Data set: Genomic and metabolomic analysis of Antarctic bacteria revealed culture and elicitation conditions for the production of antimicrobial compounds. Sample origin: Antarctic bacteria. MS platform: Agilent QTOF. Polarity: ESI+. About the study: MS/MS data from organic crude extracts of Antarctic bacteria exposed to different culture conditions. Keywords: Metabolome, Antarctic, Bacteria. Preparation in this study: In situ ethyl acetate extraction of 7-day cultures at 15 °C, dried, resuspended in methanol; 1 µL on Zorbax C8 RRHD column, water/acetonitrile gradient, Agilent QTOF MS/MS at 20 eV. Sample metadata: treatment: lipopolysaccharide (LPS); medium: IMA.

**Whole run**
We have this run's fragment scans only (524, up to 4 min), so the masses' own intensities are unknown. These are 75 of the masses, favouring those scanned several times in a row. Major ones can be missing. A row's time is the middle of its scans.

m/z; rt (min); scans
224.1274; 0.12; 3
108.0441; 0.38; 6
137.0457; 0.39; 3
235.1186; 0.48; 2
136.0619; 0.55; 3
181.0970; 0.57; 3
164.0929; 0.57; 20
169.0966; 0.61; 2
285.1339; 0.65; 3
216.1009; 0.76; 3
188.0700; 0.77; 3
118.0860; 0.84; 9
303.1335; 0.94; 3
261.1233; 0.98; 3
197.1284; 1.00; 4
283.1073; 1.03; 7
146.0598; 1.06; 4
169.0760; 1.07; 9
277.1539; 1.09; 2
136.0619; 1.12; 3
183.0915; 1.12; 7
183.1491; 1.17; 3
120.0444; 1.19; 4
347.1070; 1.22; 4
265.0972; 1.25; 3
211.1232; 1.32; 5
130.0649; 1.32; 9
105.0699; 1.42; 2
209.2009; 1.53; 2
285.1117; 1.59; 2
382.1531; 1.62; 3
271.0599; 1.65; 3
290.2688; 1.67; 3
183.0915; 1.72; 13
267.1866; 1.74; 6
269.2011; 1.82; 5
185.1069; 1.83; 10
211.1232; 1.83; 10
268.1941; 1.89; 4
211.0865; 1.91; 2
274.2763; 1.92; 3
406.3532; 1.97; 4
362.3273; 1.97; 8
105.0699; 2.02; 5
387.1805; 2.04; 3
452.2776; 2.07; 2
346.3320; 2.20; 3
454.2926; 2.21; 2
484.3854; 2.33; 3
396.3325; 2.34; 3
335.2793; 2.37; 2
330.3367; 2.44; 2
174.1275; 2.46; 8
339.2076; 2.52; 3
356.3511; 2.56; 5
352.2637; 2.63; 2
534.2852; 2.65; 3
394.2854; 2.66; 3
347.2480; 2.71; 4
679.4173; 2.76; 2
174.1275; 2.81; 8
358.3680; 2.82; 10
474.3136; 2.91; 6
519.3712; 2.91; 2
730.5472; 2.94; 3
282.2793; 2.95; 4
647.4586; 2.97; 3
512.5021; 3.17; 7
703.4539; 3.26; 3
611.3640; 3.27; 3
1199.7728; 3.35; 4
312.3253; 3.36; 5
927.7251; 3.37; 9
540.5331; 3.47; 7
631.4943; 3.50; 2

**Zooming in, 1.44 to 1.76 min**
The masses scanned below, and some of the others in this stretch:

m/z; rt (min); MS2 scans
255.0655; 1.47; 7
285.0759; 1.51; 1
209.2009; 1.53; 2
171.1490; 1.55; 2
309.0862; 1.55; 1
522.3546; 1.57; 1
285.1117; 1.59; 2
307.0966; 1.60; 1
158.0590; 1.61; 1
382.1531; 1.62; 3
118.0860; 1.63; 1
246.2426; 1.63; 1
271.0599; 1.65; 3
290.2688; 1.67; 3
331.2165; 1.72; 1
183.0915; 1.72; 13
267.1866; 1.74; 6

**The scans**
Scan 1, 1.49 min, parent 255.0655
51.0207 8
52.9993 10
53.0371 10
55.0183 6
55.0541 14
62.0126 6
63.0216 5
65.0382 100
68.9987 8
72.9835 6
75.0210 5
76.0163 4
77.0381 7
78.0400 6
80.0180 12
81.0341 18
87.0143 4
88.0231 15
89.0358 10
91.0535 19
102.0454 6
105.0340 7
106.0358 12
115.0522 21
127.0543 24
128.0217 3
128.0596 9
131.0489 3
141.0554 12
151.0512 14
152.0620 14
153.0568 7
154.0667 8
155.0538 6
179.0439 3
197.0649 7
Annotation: Tentatively Daidzein, O=c1c(-c2ccc(O)cc2)coc2cc(O)ccc12 or a related isomer (C15H10O4, [M+H]+). Likely class: Benzene and substituted derivatives.
Peak formulas, by exact mass: 53.0371 = C4H5+; 55.0183 = C3H3O+; 63.0216 = C5H3+; 65.0382 = C5H5+; 77.0381 = C6H5+; 81.0341 = C5H5O+; 91.0535 = C7H7+; 105.0340 = C7H5O+; 115.0522 = C9H7+; 127.0543 = C10H7+
Structure candidates for C15H10O4 [M+H]+, most likely first: Daidzein, O=c1c(-c2ccc(O)cc2)coc2cc(O)ccc12: 0.35; none of these: 0.65

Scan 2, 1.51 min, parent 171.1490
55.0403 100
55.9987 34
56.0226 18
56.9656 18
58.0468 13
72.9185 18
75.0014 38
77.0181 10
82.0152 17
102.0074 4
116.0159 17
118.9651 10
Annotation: Ion formula C9H19N2O+; adduct and structure open. This scan alone may not settle the call. Much of the strong signal is not assigned to this ion.

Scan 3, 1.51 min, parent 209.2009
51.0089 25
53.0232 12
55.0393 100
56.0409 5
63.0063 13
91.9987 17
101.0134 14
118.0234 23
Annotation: Best ion formula, uncertain: C13H25N2+. This scan alone may not settle the call. Much of the strong signal is not assigned to this ion.

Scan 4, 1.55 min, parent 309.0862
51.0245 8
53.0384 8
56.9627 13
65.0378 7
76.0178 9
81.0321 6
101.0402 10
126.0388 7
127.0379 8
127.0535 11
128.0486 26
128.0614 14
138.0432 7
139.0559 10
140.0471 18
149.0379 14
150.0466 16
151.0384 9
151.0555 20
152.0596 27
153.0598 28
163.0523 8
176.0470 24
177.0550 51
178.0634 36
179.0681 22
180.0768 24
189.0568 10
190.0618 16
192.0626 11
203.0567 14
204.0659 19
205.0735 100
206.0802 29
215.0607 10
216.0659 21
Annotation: Likely formula C17H12N2O4 ([M+H]+, ion C17H13N2O4+).
Peak formulas, by exact mass: 53.0384 = C4H5+; 65.0378 = C5H5+; 81.0321 = C5H5O+; 127.0379 = C6H7O3+; 127.0535 = C10H7+; 128.0486 = C9H6N+; 151.0384 = C8H7O3+; 163.0523 = C13H7+; 177.0550 = C10H9O3+; 178.0634 = C13H8N+; 204.0659 = C11H10NO3+; 205.0735 = C14H9N2+; 216.0659 = C12H10NO3+ (C5H3NO lost)
Structure candidates for C17H12N2O4 [M+H]+, most likely first: Flazin, O=C(O)c1cc2c([nH]c3ccccc32)c(-c2ccc(CO)o2)n1: 0.36; O=C(O)C(=Cc1c[nH]c2ncccc12)c1ccc2c(c1)OCO2: 0.04; none of these: 0.60

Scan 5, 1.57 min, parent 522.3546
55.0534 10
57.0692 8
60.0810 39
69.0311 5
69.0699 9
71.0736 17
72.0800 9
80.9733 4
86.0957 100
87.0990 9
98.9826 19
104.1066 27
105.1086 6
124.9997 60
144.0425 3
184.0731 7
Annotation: Ion formula C26H53NO7P+; adduct and structure open. Likely class: Glycerophospholipids.
Peak formulas, by exact mass: 55.0534 = C4H7+; 57.0692 = C4H9+; 60.0810 = C3H10N+; 69.0699 = C5H9+; 72.0800 = C4H10N+; 80.9733 = H2O3P+; 86.0957 = C5H12N+; 98.9826 = H4O4P+; 104.1066 = C5H14NO+; 124.9997 = C2H6O4P+; 184.0731 = C5H15NO4P+

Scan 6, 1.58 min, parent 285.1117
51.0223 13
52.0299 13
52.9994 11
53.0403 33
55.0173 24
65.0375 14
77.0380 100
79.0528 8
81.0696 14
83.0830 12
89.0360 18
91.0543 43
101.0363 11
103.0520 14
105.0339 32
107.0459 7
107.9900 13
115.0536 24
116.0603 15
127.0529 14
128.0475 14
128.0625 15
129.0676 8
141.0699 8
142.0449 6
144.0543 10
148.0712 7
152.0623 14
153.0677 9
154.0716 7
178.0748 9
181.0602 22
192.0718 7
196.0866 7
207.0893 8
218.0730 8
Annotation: Likely formula C17H16O4 ([M+H]+, ion C17H17O4+).
Peak formulas, by exact mass: 51.0223 = C4H3+; 55.0173 = C3H3O+; 65.0375 = C5H5+; 77.0380 = C6H5+; 79.0528 = C6H7+; 81.0696 = C6H9+; 91.0543 = C7H7+; 105.0339 = C7H5O+; 115.0536 = C9H7+; 127.0529 = C10H7+; 141.0699 = C11H9+; 153.0677 = C12H9+

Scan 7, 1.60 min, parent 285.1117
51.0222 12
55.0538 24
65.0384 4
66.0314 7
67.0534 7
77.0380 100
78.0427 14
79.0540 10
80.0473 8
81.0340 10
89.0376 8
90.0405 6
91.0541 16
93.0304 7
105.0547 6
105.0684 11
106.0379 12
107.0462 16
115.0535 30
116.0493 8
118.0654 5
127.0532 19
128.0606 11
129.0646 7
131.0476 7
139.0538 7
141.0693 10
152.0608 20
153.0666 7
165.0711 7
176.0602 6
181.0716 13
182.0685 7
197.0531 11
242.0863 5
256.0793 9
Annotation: Likely formula C17H16O4 ([M+H]+, ion C17H17O4+).
Peak formulas, by exact mass: 51.0222 = C4H3+; 55.0538 = C4H7+; 65.0384 = C5H5+; 67.0534 = C5H7+; 77.0380 = C6H5+; 79.0540 = C6H7+; 81.0340 = C5H5O+; 89.0376 = C7H5+; 91.0541 = C7H7+; 105.0547 = C4H9O3+; 105.0684 = C8H9+; 115.0535 = C9H7+; 127.0532 = C10H7+; 131.0476 = C9H7O+; 139.0538 = C11H7+; 141.0693 = C11H9+

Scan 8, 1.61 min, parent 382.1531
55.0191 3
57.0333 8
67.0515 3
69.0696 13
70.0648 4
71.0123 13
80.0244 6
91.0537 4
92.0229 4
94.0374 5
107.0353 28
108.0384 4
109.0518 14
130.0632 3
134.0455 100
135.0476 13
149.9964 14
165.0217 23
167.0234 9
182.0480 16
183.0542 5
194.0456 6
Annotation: Tentatively CSc1nc(NCC=C(C)C)c2ncn(C3OC(CO)C(O)C3O)c2n1 (C16H23N5O4S, [M+H]+). Likely class: Purine nucleosides.
Peak formulas, by exact mass: 57.0333 = C3H5O+; 69.0696 = C5H9+; 71.0123 = C3H3O2+; 80.0244 = C3H2N3+; 92.0229 = C4H2N3+; 107.0353 = C4H3N4+
Structure candidates for C16H23N5O4S [M+H]+, most likely first: CSc1nc(NCC=C(C)C)c2ncn(C3OC(CO)C(O)C3O)c2n1: 0.62; none of these: 0.38

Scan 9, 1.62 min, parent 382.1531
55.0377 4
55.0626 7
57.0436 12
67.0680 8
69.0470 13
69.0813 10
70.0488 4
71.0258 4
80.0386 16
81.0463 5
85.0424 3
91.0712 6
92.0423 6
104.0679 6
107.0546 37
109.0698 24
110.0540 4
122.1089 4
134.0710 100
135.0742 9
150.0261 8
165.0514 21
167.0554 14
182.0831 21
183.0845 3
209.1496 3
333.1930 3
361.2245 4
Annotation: Tentatively CSc1nc(NCC=C(C)C)c2ncn(C3OC(CO)C(O)C3O)c2n1 (C16H23N5O4S, [M+H]+). Likely class: Purine nucleosides. This scan alone may not settle the call.
Peak formulas, by exact mass: 57.0436 = C2H5N2+; 134.0710 = C7H8N3+; 167.0554 = C6H7N4O2+; 182.0831 = C6H16NO3S+
Structure candidates for C16H23N5O4S [M+H]+, most likely first: CSc1nc(NCC=C(C)C)c2ncn(C3OC(CO)C(O)C3O)c2n1: 0.58; none of these: 0.42

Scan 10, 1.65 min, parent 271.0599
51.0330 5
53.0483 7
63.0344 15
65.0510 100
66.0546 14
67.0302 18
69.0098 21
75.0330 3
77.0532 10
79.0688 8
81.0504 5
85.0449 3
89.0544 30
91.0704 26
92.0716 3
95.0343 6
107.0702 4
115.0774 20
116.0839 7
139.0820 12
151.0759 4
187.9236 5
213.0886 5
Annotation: Ion formula C15H11O5+; adduct and structure open. This scan alone may not settle the call. Much of the strong signal is not assigned to this ion.

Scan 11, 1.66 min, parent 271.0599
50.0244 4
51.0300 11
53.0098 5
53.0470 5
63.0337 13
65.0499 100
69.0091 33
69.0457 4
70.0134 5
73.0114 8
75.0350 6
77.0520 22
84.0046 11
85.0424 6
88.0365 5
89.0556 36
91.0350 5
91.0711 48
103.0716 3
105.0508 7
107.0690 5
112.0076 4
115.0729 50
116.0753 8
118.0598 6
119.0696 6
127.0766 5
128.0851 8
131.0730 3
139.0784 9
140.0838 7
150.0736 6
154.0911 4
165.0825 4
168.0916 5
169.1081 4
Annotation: Ion formula C15H11O5+; adduct and structure open. This scan alone may not settle the call. Much of the strong signal is not assigned to this ion.

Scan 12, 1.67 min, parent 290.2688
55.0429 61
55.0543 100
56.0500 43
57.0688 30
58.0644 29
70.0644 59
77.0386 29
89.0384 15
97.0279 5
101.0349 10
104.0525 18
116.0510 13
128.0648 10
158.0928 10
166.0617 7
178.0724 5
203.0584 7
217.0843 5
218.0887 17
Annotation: Likely formula C16H35NO3 ([M+H]+, ion C16H36NO3+). This scan alone may not settle the call.
Peak formulas, by exact mass: 55.0543 = C4H7+; 56.0500 = C3H6N+; 57.0688 = C4H9+; 58.0644 = C3H8N+; 70.0644 = C4H8N+; 77.0386 = C6H5+
Structure candidates for C16H35NO3 [M+H]+, most likely first: 2-[decyl-[2-(2-hydroxyethoxy)ethyl]amino]ethanol, CCCCCCCCCCN(CCO)CCOCCO: 0.39; 2-[2-decoxyethyl(2-hydroxyethyl)amino]ethanol, CCCCCCCCCCOCCN(CCO)CCO: 0.27; none of these: 0.34

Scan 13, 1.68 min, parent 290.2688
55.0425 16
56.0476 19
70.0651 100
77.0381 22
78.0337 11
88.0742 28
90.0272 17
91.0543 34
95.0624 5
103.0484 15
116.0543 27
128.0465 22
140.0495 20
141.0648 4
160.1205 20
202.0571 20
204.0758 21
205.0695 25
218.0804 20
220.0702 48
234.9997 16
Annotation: Best ion formula, uncertain: C16H36NO3+. This scan alone may not settle the call.

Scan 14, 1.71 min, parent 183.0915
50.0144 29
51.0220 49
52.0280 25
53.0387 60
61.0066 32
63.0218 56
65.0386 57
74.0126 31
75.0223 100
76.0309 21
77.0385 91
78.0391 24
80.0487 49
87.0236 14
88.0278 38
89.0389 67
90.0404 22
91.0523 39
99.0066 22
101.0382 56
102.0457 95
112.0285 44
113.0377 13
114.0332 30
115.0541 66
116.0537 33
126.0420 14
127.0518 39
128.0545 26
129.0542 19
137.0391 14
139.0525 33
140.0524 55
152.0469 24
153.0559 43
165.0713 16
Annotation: Likely formula C12H10N2 ([M+H]+, ion C12H11N2+). This scan alone may not settle the call.
Peak formulas, by exact mass: 51.0220 = C4H3+; 53.0387 = C4H5+; 63.0218 = C5H3+; 65.0386 = C5H5+; 77.0385 = C6H5+; 80.0487 = C5H6N+; 89.0389 = C7H5+ (C5H6N2 lost); 101.0382 = C8H5+ (C4H6N2 lost); 113.0377 = C9H5+ (C3H6N2 lost); 115.0541 = C9H7+ (C3H4N2 lost); 139.0525 = C11H7+ (CH4N2 lost)
Structure candidates for C12H10N2 [M+H]+, most likely first: 5,10-dihydrophenazine, c1ccc2c(c1)Nc1ccccc1N2: 0.07; 9H-carbazol-3-amine, Nc1ccc2[nH]c3ccccc3c2c1: 0.05; none of these: 0.88

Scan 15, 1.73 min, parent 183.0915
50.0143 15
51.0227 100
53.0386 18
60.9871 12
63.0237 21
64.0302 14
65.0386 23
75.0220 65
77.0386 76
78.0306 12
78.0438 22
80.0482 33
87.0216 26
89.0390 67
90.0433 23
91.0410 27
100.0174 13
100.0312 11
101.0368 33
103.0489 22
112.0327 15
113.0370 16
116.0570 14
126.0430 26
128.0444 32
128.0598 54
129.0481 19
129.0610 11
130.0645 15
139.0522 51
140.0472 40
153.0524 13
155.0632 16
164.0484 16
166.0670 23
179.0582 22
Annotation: Likely formula C12H10N2 ([M+H]+, ion C12H11N2+). This scan alone may not settle the call.
Peak formulas, by exact mass: 51.0227 = C4H3+; 53.0386 = C4H5+; 63.0237 = C5H3+; 65.0386 = C5H5+; 77.0386 = C6H5+; 80.0482 = C5H6N+; 89.0390 = C7H5+ (C5H6N2 lost); 101.0368 = C8H5+ (C4H6N2 lost); 113.0370 = C9H5+ (C3H6N2 lost); 139.0522 = C11H7+ (CH4N2 lost)
Structure candidates for C12H10N2 [M+H]+, most likely first: 5,10-dihydrophenazine, c1ccc2c(c1)Nc1ccccc1N2: 0.18; 9H-carbazol-3-amine, Nc1ccc2[nH]c3ccccc3c2c1: 0.04; none of these: 0.78

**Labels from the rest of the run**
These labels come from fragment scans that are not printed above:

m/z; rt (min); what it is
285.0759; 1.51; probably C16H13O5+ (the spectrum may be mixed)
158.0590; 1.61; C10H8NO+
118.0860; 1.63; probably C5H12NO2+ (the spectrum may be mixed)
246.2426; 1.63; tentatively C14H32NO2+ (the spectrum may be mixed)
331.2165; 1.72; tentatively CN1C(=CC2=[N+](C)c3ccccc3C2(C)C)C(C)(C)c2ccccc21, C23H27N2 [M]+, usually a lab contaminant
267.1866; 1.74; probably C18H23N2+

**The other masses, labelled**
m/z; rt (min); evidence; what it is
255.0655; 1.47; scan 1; tentatively Daidzein or an isomer, C15H10O4 [M+H]+
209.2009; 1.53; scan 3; tentatively C13H25N2+ (the spectrum may be mixed)
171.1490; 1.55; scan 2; probably C9H19N2O+ (the spectrum may be mixed)
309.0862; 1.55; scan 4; probably C17H12N2O4 [M+H]+
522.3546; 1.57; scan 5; C26H53NO7P+
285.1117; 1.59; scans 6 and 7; probably C17H16O4 [M+H]+
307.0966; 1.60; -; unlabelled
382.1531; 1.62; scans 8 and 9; tentatively CSc1nc(NCC=C(C)C)c2ncn(C3OC(CO)C(O)C3O)c2n1, C16H23N5O4S [M+H]+
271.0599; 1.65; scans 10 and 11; probably C15H11O5+ (the spectrum may be mixed)
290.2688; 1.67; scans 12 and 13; probably C16H35NO3 [M+H]+
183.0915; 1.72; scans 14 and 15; probably C12H10N2 [M+H]+